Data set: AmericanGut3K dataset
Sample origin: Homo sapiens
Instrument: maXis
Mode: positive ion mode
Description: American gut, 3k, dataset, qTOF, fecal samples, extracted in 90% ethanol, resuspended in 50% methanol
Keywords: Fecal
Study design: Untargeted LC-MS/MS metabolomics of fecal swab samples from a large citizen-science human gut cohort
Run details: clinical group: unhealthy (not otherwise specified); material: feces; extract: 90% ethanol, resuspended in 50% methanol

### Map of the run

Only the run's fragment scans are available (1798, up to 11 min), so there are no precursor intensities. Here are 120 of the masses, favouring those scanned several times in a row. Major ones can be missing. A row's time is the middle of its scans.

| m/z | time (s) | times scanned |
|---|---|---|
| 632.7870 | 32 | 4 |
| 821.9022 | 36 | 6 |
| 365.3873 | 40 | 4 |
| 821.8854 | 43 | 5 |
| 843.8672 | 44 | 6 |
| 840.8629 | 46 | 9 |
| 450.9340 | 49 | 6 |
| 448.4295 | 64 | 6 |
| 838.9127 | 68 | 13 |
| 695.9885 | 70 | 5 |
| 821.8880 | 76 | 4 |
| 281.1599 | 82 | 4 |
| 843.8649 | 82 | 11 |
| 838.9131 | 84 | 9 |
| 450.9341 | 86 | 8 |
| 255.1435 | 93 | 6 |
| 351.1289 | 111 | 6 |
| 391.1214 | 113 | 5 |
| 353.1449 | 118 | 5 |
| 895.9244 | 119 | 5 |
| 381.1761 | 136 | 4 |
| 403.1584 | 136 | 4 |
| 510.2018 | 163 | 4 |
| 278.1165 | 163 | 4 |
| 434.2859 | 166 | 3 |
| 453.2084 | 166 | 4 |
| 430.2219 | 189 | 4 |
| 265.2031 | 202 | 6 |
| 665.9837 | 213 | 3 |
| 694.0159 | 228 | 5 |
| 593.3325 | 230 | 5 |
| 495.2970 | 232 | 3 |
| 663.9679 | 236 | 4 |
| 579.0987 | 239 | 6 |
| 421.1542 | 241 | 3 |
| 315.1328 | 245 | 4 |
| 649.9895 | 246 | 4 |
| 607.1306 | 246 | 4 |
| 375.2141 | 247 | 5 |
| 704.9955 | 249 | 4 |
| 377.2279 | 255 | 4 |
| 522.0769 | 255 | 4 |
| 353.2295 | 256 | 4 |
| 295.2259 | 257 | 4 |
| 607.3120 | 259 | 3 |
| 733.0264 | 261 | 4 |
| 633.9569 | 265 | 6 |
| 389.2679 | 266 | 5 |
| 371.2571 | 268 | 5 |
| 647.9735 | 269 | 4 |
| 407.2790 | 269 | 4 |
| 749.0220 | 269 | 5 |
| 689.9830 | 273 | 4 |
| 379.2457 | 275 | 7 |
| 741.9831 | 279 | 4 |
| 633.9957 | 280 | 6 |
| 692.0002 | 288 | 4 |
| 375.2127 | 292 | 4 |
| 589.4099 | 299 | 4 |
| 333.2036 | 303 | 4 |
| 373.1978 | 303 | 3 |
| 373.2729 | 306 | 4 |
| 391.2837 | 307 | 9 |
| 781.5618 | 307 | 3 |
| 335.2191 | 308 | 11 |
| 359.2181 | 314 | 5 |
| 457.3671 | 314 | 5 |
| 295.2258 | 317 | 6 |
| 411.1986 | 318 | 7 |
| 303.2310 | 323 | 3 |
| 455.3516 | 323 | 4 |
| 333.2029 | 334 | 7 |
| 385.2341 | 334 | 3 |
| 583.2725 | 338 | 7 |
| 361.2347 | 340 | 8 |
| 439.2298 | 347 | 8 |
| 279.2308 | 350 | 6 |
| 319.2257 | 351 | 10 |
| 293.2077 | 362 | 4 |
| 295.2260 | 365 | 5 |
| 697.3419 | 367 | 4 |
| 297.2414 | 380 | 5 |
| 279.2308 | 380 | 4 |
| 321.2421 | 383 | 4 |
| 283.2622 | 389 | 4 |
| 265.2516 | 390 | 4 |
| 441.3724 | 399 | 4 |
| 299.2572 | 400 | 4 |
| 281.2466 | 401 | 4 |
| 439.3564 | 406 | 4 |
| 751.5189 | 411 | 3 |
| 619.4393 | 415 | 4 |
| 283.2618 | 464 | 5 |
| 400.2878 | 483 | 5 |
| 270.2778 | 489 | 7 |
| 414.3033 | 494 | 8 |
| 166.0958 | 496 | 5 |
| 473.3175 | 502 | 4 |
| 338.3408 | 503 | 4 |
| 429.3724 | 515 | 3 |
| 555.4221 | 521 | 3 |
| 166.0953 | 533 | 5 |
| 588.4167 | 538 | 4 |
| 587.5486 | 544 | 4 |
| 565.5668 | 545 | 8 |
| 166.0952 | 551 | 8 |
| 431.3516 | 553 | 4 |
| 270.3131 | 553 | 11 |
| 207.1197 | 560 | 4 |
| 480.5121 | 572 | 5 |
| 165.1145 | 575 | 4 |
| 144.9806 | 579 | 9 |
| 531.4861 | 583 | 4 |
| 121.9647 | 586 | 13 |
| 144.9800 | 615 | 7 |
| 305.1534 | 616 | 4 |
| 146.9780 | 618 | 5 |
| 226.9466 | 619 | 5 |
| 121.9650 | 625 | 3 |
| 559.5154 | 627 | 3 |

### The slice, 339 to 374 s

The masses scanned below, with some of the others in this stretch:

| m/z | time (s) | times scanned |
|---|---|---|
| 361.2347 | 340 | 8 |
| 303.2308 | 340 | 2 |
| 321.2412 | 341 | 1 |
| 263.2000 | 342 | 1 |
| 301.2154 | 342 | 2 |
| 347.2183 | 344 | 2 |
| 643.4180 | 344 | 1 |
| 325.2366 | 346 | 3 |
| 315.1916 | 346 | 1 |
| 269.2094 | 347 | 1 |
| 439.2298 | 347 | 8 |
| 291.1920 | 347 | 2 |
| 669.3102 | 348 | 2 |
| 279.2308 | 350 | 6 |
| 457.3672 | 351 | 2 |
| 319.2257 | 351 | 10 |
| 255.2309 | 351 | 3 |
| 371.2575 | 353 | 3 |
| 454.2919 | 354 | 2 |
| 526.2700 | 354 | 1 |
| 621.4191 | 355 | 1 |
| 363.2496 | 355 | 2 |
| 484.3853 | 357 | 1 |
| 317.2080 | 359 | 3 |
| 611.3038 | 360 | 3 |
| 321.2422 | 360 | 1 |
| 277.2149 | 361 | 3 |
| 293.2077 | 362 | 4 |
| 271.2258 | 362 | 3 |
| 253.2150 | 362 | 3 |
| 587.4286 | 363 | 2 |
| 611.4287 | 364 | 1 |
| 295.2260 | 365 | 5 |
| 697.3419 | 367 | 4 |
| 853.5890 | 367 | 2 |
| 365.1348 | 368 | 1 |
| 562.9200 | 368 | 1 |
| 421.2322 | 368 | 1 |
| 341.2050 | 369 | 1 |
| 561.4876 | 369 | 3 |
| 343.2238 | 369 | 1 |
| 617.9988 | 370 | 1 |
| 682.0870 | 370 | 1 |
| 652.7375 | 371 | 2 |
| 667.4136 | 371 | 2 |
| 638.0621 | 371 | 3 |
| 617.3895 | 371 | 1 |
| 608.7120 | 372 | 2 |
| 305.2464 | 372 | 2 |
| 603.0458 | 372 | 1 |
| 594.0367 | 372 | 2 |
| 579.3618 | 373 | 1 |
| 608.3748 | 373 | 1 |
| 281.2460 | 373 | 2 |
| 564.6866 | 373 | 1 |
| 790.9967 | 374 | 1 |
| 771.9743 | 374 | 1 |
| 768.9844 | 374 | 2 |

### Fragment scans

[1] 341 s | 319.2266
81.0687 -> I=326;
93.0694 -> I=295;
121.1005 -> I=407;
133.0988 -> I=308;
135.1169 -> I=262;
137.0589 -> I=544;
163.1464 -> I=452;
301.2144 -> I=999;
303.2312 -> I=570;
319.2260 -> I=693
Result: Ion formula C20H31O3+; adduct and structure open.
Peak assignments:
  81.0687 = C6H9+
  93.0694 = C7H9+
  121.1005 = C9H13+
  135.1169 = C10H15+
  137.0589 = C8H9O2+
  163.1464 = C12H19+
  301.2144 = C20H29O2+ (loss of H2O)
  319.2260 = C20H31O3+ (precursor)

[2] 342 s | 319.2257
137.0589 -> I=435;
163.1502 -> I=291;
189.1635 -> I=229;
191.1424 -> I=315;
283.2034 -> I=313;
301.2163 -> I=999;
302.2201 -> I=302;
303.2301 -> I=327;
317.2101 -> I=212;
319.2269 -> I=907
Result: Ion formula C20H31O3+; adduct and structure open.
Peak assignments:
  137.0589 = C8H9O2+
  189.1635 = C14H21+
  191.1424 = C13H19O+
  283.2034 = C20H27O+ (loss of 2 H2O)
  301.2163 = C20H29O2+ (loss of H2O)
  319.2269 = C20H31O3+ (precursor)

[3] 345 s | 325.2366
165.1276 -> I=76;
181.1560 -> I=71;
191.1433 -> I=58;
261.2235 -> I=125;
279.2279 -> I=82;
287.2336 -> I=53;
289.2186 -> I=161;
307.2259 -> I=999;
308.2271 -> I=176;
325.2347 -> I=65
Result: C19H33O4+; most likely C19H32O4 as [M+H]+. No structure assigned.
Peak assignments:
  165.1276 = C11H17O+
  191.1433 = C13H19O+
  261.2235 = C18H29O+ (loss of CH2O2 + H2O)
  289.2186 = C19H29O2+ (loss of 2 H2O)
  307.2259 = C19H31O3+ (loss of H2O)
  325.2347 = C19H33O4+ (precursor)

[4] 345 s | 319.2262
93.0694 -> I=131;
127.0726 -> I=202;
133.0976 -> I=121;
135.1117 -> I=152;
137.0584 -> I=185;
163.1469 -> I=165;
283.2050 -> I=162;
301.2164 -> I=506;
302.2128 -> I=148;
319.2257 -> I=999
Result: Ion formula C20H31O3+; adduct and structure open.
Possible structures for C20H30O3 [M+H]+ (probability):
  0.14 4,5alpha-Dihydro-2-(hydroxymethylene)testosterone, CC12CCC3C(CCC4CC(=O)C(=CO)CC43C)C1CCC2O
  0.86 not listed
Peak assignments:
  93.0694 = C7H9+
  137.0584 = C8H9O2+
  163.1469 = C12H19+
  283.2050 = C20H27O+ (loss of 2 H2O)
  301.2164 = C20H29O2+ (loss of H2O)
  319.2257 = C20H31O3+ (precursor)

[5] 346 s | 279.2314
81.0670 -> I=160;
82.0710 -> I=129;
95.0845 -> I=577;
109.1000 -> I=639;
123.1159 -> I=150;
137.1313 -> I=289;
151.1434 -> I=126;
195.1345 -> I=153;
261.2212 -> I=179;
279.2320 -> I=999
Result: Ion formula C18H31O2+; adduct and structure open.
Peak assignments:
  95.0845 = C7H11+
  109.1000 = C8H13+
  123.1159 = C9H15+
  137.1313 = C10H17+
  261.2212 = C18H29O+ (loss of H2O)
  279.2320 = C18H31O2+ (precursor)

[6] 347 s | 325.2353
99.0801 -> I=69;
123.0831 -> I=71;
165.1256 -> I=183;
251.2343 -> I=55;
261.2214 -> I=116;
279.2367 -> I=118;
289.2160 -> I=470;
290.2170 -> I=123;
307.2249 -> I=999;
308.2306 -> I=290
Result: C19H33O4+; most likely C19H32O4 as [M+H]+. No structure assigned.
Peak assignments:
  99.0801 = C6H11O+
  165.1256 = C11H17O+
  251.2343 = C17H31O+ (loss of C2H2O3)
  261.2214 = C18H29O+ (loss of CH2O2 + H2O)
  289.2160 = C19H29O2+ (loss of 2 H2O)
  307.2249 = C19H31O3+ (loss of H2O)

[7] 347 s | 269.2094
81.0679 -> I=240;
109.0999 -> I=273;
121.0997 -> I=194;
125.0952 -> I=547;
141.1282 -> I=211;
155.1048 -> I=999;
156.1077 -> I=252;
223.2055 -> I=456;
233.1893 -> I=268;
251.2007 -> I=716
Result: Ion formula C16H29O3+; adduct and structure open.
Peak assignments:
  81.0679 = C6H9+
  109.0999 = C8H13+
  121.0997 = C9H13+
  125.0952 = C8H13O+
  141.1282 = C9H17O+
  155.1048 = C9H15O2+
  223.2055 = C15H27O+ (loss of CH2O2)
  233.1893 = C16H25O+ (loss of 2 H2O)
  251.2007 = C16H27O2+ (loss of H2O)

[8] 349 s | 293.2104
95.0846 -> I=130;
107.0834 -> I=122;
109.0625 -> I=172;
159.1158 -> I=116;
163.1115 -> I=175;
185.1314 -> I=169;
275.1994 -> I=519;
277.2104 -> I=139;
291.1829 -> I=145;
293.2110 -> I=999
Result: Ion formula C18H29O3+; adduct and structure open.
Peak assignments:
  95.0846 = C7H11+
  159.1158 = C12H15+
  163.1115 = C11H15O+
  275.1994 = C18H27O2+ (loss of H2O)
  293.2110 = C18H29O3+ (precursor)

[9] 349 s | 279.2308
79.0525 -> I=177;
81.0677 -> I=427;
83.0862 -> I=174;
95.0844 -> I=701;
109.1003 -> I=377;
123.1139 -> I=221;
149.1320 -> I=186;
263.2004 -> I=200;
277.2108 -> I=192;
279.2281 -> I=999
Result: Ion formula C18H31O2+; adduct and structure open.
Peak assignments:
  79.0525 = C6H7+
  83.0862 = C6H11+
  95.0844 = C7H11+
  109.1003 = C8H13+
  149.1320 = C11H17+
  263.2004 = C17H27O2+ (loss of CH4)
  279.2281 = C18H31O2+ (precursor)

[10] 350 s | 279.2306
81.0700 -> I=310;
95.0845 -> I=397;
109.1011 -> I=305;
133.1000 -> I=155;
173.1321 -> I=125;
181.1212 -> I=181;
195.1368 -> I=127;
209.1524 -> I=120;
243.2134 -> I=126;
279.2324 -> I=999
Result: Ion formula C18H31O2+; adduct and structure open.
Peak assignments:
  81.0700 = C6H9+
  95.0845 = C7H11+
  109.1011 = C8H13+
  133.1000 = C10H13+
  181.1212 = C11H17O2+ (loss of C7H14)
  195.1368 = C12H19O2+ (loss of C6H12)
  209.1524 = C13H21O2+ (loss of C5H10)
  279.2324 = C18H31O2+ (precursor)

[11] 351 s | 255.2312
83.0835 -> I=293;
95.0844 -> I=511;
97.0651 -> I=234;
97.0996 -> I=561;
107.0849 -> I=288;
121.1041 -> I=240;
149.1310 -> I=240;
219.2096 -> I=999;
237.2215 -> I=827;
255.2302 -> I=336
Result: Ion formula C16H31O2+; adduct and structure open.
Peak assignments:
  95.0844 = C7H11+
  97.0651 = C6H9O+
  97.0996 = C7H13+
  107.0849 = C8H11+
  219.2096 = C16H27+ (loss of 2 H2O)
  237.2215 = C16H29O+ (loss of H2O)
  255.2302 = C16H31O2+ (precursor)

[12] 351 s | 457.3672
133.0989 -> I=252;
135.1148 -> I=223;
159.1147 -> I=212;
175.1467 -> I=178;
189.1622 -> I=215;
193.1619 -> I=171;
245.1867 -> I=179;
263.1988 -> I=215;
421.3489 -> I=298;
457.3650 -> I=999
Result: Ion formula C30H49O3+; adduct and structure open.
Peak assignments:
  135.1148 = C10H15+
  159.1147 = C12H15+
  175.1467 = C13H19+
  189.1622 = C14H21+
  245.1867 = C17H25O+
  263.1988 = C17H27O2+
  421.3489 = C30H45O+ (loss of 2 H2O)
  457.3650 = C30H49O3+ (precursor)

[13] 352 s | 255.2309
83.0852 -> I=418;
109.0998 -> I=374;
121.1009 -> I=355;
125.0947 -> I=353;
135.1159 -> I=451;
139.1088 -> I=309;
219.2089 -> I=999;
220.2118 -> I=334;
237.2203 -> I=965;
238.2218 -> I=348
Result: Ion formula C16H31O2+; adduct and structure open.
Peak assignments:
  83.0852 = C6H11+
  109.0998 = C8H13+
  121.1009 = C9H13+
  125.0947 = C8H13O+
  135.1159 = C10H15+
  219.2089 = C16H27+ (loss of 2 H2O)
  237.2203 = C16H29O+ (loss of H2O)

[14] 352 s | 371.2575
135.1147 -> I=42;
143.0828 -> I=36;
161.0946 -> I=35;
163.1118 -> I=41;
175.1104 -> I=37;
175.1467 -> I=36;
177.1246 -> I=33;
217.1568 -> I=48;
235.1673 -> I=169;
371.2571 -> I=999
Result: C24H34O3, [M+H]+: CC(CCC(=O)O)C1CCC2C3=CC=C4CC(=O)CCC4(C)C3CCC21C or an isomer (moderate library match).
Peak assignments:
  161.0946 = C11H13O+
  163.1118 = C11H15O+
  175.1104 = C12H15O+
  175.1467 = C13H19+
  217.1568 = C15H21O+
  235.1673 = C15H23O2+
  371.2571 = C24H35O3+ (precursor)

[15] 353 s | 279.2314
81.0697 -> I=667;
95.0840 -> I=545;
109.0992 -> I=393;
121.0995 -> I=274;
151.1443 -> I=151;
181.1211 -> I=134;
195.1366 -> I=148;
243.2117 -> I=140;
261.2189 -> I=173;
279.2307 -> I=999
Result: C18H30O2, [M+H]+: FA 18:3 or an isomer (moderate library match).
Peak assignments:
  81.0697 = C6H9+
  95.0840 = C7H11+
  109.0992 = C8H13+
  121.0995 = C9H13+
  181.1211 = C11H17O2+ (loss of C7H14)
  195.1366 = C12H19O2+ (loss of C6H12)
  243.2117 = C18H27+ (loss of 2 H2O)
  261.2189 = C18H29O+ (loss of H2O)
  279.2307 = C18H31O2+ (precursor)

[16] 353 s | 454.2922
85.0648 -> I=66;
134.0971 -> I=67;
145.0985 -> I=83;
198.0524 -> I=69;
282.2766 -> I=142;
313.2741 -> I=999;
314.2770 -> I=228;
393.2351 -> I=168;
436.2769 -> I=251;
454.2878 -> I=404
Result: LPE 16:0, C21H44NO7P, [M+H]+; lysophosphatidylethanolamine by its class-specific fragments.
Peak assignments:
  85.0648 = C5H9O+
  134.0971 = C9H12N+
  282.2766 = C18H36NO+
  313.2741 = C19H37O3+
  393.2351 = C19H38O6P+ (loss of C2H7NO)
  436.2769 = C21H43NO6P+ (loss of H2O)
  454.2878 = C21H45NO7P+ (precursor)

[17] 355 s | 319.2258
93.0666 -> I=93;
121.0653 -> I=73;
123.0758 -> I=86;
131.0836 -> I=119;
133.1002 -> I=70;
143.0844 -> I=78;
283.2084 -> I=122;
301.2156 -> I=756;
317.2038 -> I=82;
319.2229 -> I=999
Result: Ion formula C20H31O3+; adduct and structure open.
Peak assignments:
  121.0653 = C8H9O+
  131.0836 = C10H11+
  133.1002 = C10H13+
  143.0844 = C11H11+
  301.2156 = C20H29O2+ (loss of H2O)
  319.2229 = C20H31O3+ (precursor)

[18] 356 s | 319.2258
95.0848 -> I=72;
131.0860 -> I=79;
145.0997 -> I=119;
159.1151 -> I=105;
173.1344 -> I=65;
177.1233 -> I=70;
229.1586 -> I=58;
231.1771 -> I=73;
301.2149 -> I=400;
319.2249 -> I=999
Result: Ion formula C20H31O3+; adduct and structure open.
Peak assignments:
  95.0848 = C7H11+
  131.0860 = C10H11+
  145.0997 = C11H13+
  159.1151 = C12H15+
  229.1586 = C16H21O+ (loss of C4H10O2)
  301.2149 = C20H29O2+ (loss of H2O)
  319.2249 = C20H31O3+ (precursor)

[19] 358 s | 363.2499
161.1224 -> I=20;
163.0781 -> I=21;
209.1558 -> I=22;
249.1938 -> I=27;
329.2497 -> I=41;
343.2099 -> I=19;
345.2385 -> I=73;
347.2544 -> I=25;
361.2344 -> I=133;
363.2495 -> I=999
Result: Tentative composition C22H35O4+. The call may need more than this one scan.

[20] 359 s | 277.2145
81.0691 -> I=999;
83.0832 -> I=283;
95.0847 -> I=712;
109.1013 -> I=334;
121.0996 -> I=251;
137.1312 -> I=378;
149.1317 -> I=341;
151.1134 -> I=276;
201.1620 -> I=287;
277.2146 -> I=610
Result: Ion formula C18H29O2+; adduct and structure open.
Peak assignments:
  81.0691 = C6H9+
  95.0847 = C7H11+
  109.1013 = C8H13+
  121.0996 = C9H13+
  137.1312 = C10H17+
  149.1317 = C11H17+
  201.1620 = C15H21+ (loss of C3H8O2)
  277.2146 = C18H29O2+ (precursor)

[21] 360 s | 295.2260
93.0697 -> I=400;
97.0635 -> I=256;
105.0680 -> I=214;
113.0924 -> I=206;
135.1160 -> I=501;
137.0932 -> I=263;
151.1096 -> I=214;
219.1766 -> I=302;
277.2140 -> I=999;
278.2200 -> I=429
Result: Ion formula C18H31O3+; adduct and structure open.
Peak assignments:
  93.0697 = C7H9+
  97.0635 = C6H9O+
  105.0680 = C8H9+
  135.1160 = C10H15+
  151.1096 = C10H15O+
  277.2140 = C18H29O2+ (loss of H2O)

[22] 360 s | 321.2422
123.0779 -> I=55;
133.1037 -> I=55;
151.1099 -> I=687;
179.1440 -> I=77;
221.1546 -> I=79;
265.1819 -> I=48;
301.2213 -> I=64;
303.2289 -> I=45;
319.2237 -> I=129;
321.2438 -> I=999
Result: Ion formula C20H33O3+; adduct and structure open.
Peak assignments:
  151.1099 = C10H15O+
  179.1440 = C12H19O+
  221.1546 = C14H21O2+
  265.1819 = C16H25O3+ (loss of C4H8)
  303.2289 = C20H31O2+ (loss of H2O)
  321.2438 = C20H33O3+ (precursor)

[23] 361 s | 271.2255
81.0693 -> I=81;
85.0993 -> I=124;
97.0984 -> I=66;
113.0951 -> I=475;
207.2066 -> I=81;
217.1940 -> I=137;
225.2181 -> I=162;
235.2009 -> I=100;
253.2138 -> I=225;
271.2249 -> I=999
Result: C16H31O3+; most likely C16H30O3 as [M+H]+. No structure assigned.
Possible structures for C16H30O3 [M+H]+ (probability):
  0.26 10-keto palmitic acid, CCCCCCC(=O)CCCCCCCCC(=O)O
  0.74 not listed
Peak assignments:
  81.0693 = C6H9+
  85.0993 = C6H13+
  113.0951 = C7H13O+
  217.1940 = C16H25+ (loss of 3 H2O)
  253.2138 = C16H29O2+ (loss of H2O)
  271.2249 = C16H31O3+ (precursor)

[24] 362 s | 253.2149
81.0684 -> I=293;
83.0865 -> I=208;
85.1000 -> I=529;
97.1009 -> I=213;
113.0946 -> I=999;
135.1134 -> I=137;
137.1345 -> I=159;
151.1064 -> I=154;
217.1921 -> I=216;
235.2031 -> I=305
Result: Elutes with scan 23, and the two masses fit one molecule, C16H30O3, as [M+H]+ there and [M+H-H2O]+ here. That would make the ion C16H29O2+.
Peak assignments:
  81.0684 = C6H9+
  83.0865 = C6H11+
  85.1000 = C6H13+
  97.1009 = C7H13+
  113.0946 = C7H13O+
  235.2031 = C16H27O+ (loss of H2O)

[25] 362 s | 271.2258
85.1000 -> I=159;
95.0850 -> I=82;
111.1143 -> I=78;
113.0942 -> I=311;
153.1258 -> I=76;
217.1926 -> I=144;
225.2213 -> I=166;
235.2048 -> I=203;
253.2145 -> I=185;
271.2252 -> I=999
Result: Ion formula C16H31O3+; adduct and structure open.
Peak assignments:
  85.1000 = C6H13+
  95.0850 = C7H11+
  113.0942 = C7H13O+
  153.1258 = C10H17O+
  217.1926 = C16H25+ (loss of 3 H2O)
  225.2213 = C15H29O+ (loss of CH2O2)
  235.2048 = C16H27O+ (loss of 2 H2O)
  253.2145 = C16H29O2+ (loss of H2O)
  271.2252 = C16H31O3+ (precursor)

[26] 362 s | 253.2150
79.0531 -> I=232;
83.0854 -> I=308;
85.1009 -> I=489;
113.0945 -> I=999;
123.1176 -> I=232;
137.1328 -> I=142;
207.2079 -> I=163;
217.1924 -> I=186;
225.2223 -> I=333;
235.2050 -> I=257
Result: Comes out with scan 23, and together they fit one molecule, C16H30O3, as [M+H]+ there and [M+H-H2O]+ here. That would make the ion C16H29O2+.
Peak assignments:
  79.0531 = C6H7+
  83.0854 = C6H11+
  85.1009 = C6H13+
  113.0945 = C7H13O+
  123.1176 = C9H15+
  137.1328 = C10H17+
  217.1924 = C16H25+ (loss of 2 H2O)
  225.2223 = C15H29O+ (loss of CO)
  235.2050 = C16H27O+ (loss of H2O)

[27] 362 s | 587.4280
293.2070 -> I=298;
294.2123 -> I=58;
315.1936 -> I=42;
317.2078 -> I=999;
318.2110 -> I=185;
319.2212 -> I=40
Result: Tentative composition C34H60NaO6+.
Peak assignments:
  293.2070 = C16H30NaO3+
  319.2212 = C18H32NaO3+

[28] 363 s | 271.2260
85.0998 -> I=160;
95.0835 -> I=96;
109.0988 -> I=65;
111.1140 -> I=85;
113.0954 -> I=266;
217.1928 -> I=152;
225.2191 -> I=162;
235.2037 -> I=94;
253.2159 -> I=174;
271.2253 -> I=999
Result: Ion formula C16H31O3+; adduct and structure open.
Peak assignments:
  85.0998 = C6H13+
  95.0835 = C7H11+
  113.0954 = C7H13O+
  217.1928 = C16H25+ (loss of 3 H2O)
  225.2191 = C15H29O+ (loss of CH2O2)
  235.2037 = C16H27O+ (loss of 2 H2O)
  253.2159 = C16H29O2+ (loss of H2O)
  271.2253 = C16H31O3+ (precursor)

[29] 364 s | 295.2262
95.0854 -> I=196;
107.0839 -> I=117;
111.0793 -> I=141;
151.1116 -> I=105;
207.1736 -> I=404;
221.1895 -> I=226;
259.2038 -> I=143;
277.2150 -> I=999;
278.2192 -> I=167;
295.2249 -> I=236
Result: Ion formula C18H31O3+; adduct and structure open.
Peak assignments:
  95.0854 = C7H11+
  107.0839 = C8H11+
  111.0793 = C7H11O+
  151.1116 = C10H15O+
  207.1736 = C14H23O+ (loss of C4H8O2)
  221.1895 = C15H25O+ (loss of C3H6O2)
  259.2038 = C18H27O+ (loss of 2 H2O)
  277.2150 = C18H29O2+ (loss of H2O)
  295.2249 = C18H31O3+ (precursor)

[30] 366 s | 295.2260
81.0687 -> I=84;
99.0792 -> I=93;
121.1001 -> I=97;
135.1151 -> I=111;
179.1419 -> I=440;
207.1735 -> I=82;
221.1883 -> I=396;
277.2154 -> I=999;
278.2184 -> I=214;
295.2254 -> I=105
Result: Tentative: FA 18:3;O (C18H30O3, [M+H]+). The places of the oxygens and of any double bond are not determined.
Peak assignments:
  81.0687 = C6H9+
  99.0792 = C6H11O+
  121.1001 = C9H13+
  135.1151 = C10H15+
  179.1419 = C12H19O+
  277.2154 = C18H29O2+ (loss of H2O)
  295.2254 = C18H31O3+ (precursor)

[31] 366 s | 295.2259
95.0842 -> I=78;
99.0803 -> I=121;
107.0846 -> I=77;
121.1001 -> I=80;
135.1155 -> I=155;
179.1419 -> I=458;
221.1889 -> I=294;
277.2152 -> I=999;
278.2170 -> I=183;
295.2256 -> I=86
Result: C18H30O3, [M+H]+: FA 18:3;O or an isomer (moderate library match).
Peak assignments:
  95.0842 = C7H11+
  99.0803 = C6H11O+
  107.0846 = C8H11+
  121.1001 = C9H13+
  135.1155 = C10H15+
  179.1419 = C12H19O+
  277.2152 = C18H29O2+ (loss of H2O)
  295.2256 = C18H31O3+ (precursor)

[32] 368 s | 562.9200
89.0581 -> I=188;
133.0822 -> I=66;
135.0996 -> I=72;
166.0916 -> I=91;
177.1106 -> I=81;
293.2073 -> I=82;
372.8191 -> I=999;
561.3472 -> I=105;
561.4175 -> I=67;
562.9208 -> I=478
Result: By mass alone: 135.0996 C6H15O3+, 89.0581 C4H9O2+. Often a marker: 89.0581 (polyethylene glycol unit); isomers are possible.

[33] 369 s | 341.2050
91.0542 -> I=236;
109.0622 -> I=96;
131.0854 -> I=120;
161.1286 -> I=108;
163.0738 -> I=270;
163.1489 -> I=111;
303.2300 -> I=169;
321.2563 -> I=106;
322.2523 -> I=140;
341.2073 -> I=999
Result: By mass alone: 163.1489 C12H19+.

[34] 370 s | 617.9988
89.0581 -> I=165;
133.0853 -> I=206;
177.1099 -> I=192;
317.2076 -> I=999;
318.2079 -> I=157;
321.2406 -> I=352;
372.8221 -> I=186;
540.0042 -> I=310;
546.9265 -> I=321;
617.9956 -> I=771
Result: Reads as inorganic or metal-containing ion. This scan alone may not settle the call.

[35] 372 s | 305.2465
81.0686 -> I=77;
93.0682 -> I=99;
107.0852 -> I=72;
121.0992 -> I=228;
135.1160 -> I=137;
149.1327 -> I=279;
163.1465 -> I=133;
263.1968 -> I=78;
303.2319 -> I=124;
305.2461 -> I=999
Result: Tentative: FA 20:4 (C20H32O2, [M+H]+). Double-bond position and branching are not determined.
Peak assignments:
  81.0686 = C6H9+
  93.0682 = C7H9+
  107.0852 = C8H11+
  121.0992 = C9H13+
  135.1160 = C10H15+
  149.1327 = C11H17+
  163.1465 = C12H19+
  305.2461 = C20H33O2+ (precursor)

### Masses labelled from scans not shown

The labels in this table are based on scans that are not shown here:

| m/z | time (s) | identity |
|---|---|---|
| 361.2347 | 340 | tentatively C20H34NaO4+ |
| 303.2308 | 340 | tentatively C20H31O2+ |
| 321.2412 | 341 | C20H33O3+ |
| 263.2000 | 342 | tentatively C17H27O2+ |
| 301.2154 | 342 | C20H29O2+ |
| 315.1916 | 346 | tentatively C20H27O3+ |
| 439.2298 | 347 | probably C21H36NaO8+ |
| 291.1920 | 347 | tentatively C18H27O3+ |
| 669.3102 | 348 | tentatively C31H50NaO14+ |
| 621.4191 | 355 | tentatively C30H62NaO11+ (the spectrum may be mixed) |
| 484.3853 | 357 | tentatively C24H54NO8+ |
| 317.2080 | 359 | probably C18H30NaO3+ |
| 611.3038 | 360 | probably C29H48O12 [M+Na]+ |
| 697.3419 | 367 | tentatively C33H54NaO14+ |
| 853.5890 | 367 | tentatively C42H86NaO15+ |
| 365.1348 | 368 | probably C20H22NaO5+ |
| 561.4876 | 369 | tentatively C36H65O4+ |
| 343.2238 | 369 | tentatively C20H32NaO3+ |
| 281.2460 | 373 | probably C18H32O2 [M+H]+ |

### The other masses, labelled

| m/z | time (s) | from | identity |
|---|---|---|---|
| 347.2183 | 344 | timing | probably [M+Na]+ of the molecule that gives 325.2366 (C19H32O4) |
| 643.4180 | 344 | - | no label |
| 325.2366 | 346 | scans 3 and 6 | probably C19H32O4 [M+H]+ |
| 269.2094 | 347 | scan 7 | C16H29O3+ |
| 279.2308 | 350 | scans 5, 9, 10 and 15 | tentatively FA 18:3 or an isomer, C18H30O2 [M+H]+ |
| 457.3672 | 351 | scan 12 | C30H49O3+ |
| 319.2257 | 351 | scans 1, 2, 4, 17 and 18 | C20H31O3+ |
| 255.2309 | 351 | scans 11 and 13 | C16H31O2+ |
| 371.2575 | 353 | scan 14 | tentatively CC(CCC(=O)O)C1CCC2C3=CC=C4CC(=O)CCC4(C)C3CCC21C or an isomer, C24H34O3 [M+H]+ |
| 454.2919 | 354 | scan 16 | LPE 16:0, C21H44NO7P [M+H]+ |
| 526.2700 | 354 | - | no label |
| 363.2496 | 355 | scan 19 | tentatively C22H35O4+ |
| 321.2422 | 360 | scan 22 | C20H33O3+ |
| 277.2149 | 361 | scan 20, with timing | probably [M+H-H2O]+ of the molecule that gives 295.2260 (tentatively FA 18:3;O or an isomer) |
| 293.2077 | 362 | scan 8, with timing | C18H29O3+, though it may just be [M+Na]+ of the molecule that gives 271.2258 (C16H30O3) |
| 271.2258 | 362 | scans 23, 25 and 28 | probably C16H30O3 [M+H]+ |
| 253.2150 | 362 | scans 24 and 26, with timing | probably [M+H-H2O]+ of the molecule that gives 271.2258 (C16H30O3) |
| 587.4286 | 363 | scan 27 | tentatively C34H60NaO6+ |
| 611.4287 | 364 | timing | probably [2M+Na]+ of the molecule that gives 295.2260 (tentatively FA 18:3;O or an isomer) |
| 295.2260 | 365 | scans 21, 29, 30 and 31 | tentatively FA 18:3;O or an isomer, C18H30O3 [M+H]+ |
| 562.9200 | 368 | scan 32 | no label |
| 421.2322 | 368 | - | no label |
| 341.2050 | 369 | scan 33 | no label |
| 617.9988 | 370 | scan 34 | probably an inorganic or metal-containing ion |
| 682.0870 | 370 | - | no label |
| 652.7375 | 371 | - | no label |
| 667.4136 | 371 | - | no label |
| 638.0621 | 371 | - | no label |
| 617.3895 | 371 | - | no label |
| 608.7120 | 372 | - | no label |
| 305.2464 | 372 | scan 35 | tentatively FA 20:4 or an isomer, C20H32O2 [M+H]+ |
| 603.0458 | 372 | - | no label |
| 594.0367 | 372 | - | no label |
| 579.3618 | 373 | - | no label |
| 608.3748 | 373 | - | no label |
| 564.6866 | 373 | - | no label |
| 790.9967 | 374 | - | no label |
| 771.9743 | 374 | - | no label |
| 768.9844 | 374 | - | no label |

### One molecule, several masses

- At 346 s, 2 masses probably come from one molecule, C19H32O4: 325.2366 [M+H]+ and 347.2183 [M+Na]+.
- At 362 s, 2 masses probably come from one molecule, C16H30O3: 271.2258 [M+H]+ and 253.2150 [M+H-H2O]+.
- At 365 s, 3 masses probably come from one molecule, tentatively FA 18:3;O or an isomer (C18H30O3): 295.2260 [M+H]+, 277.2149 [M+H-H2O]+ and 611.4287 [2M+Na]+.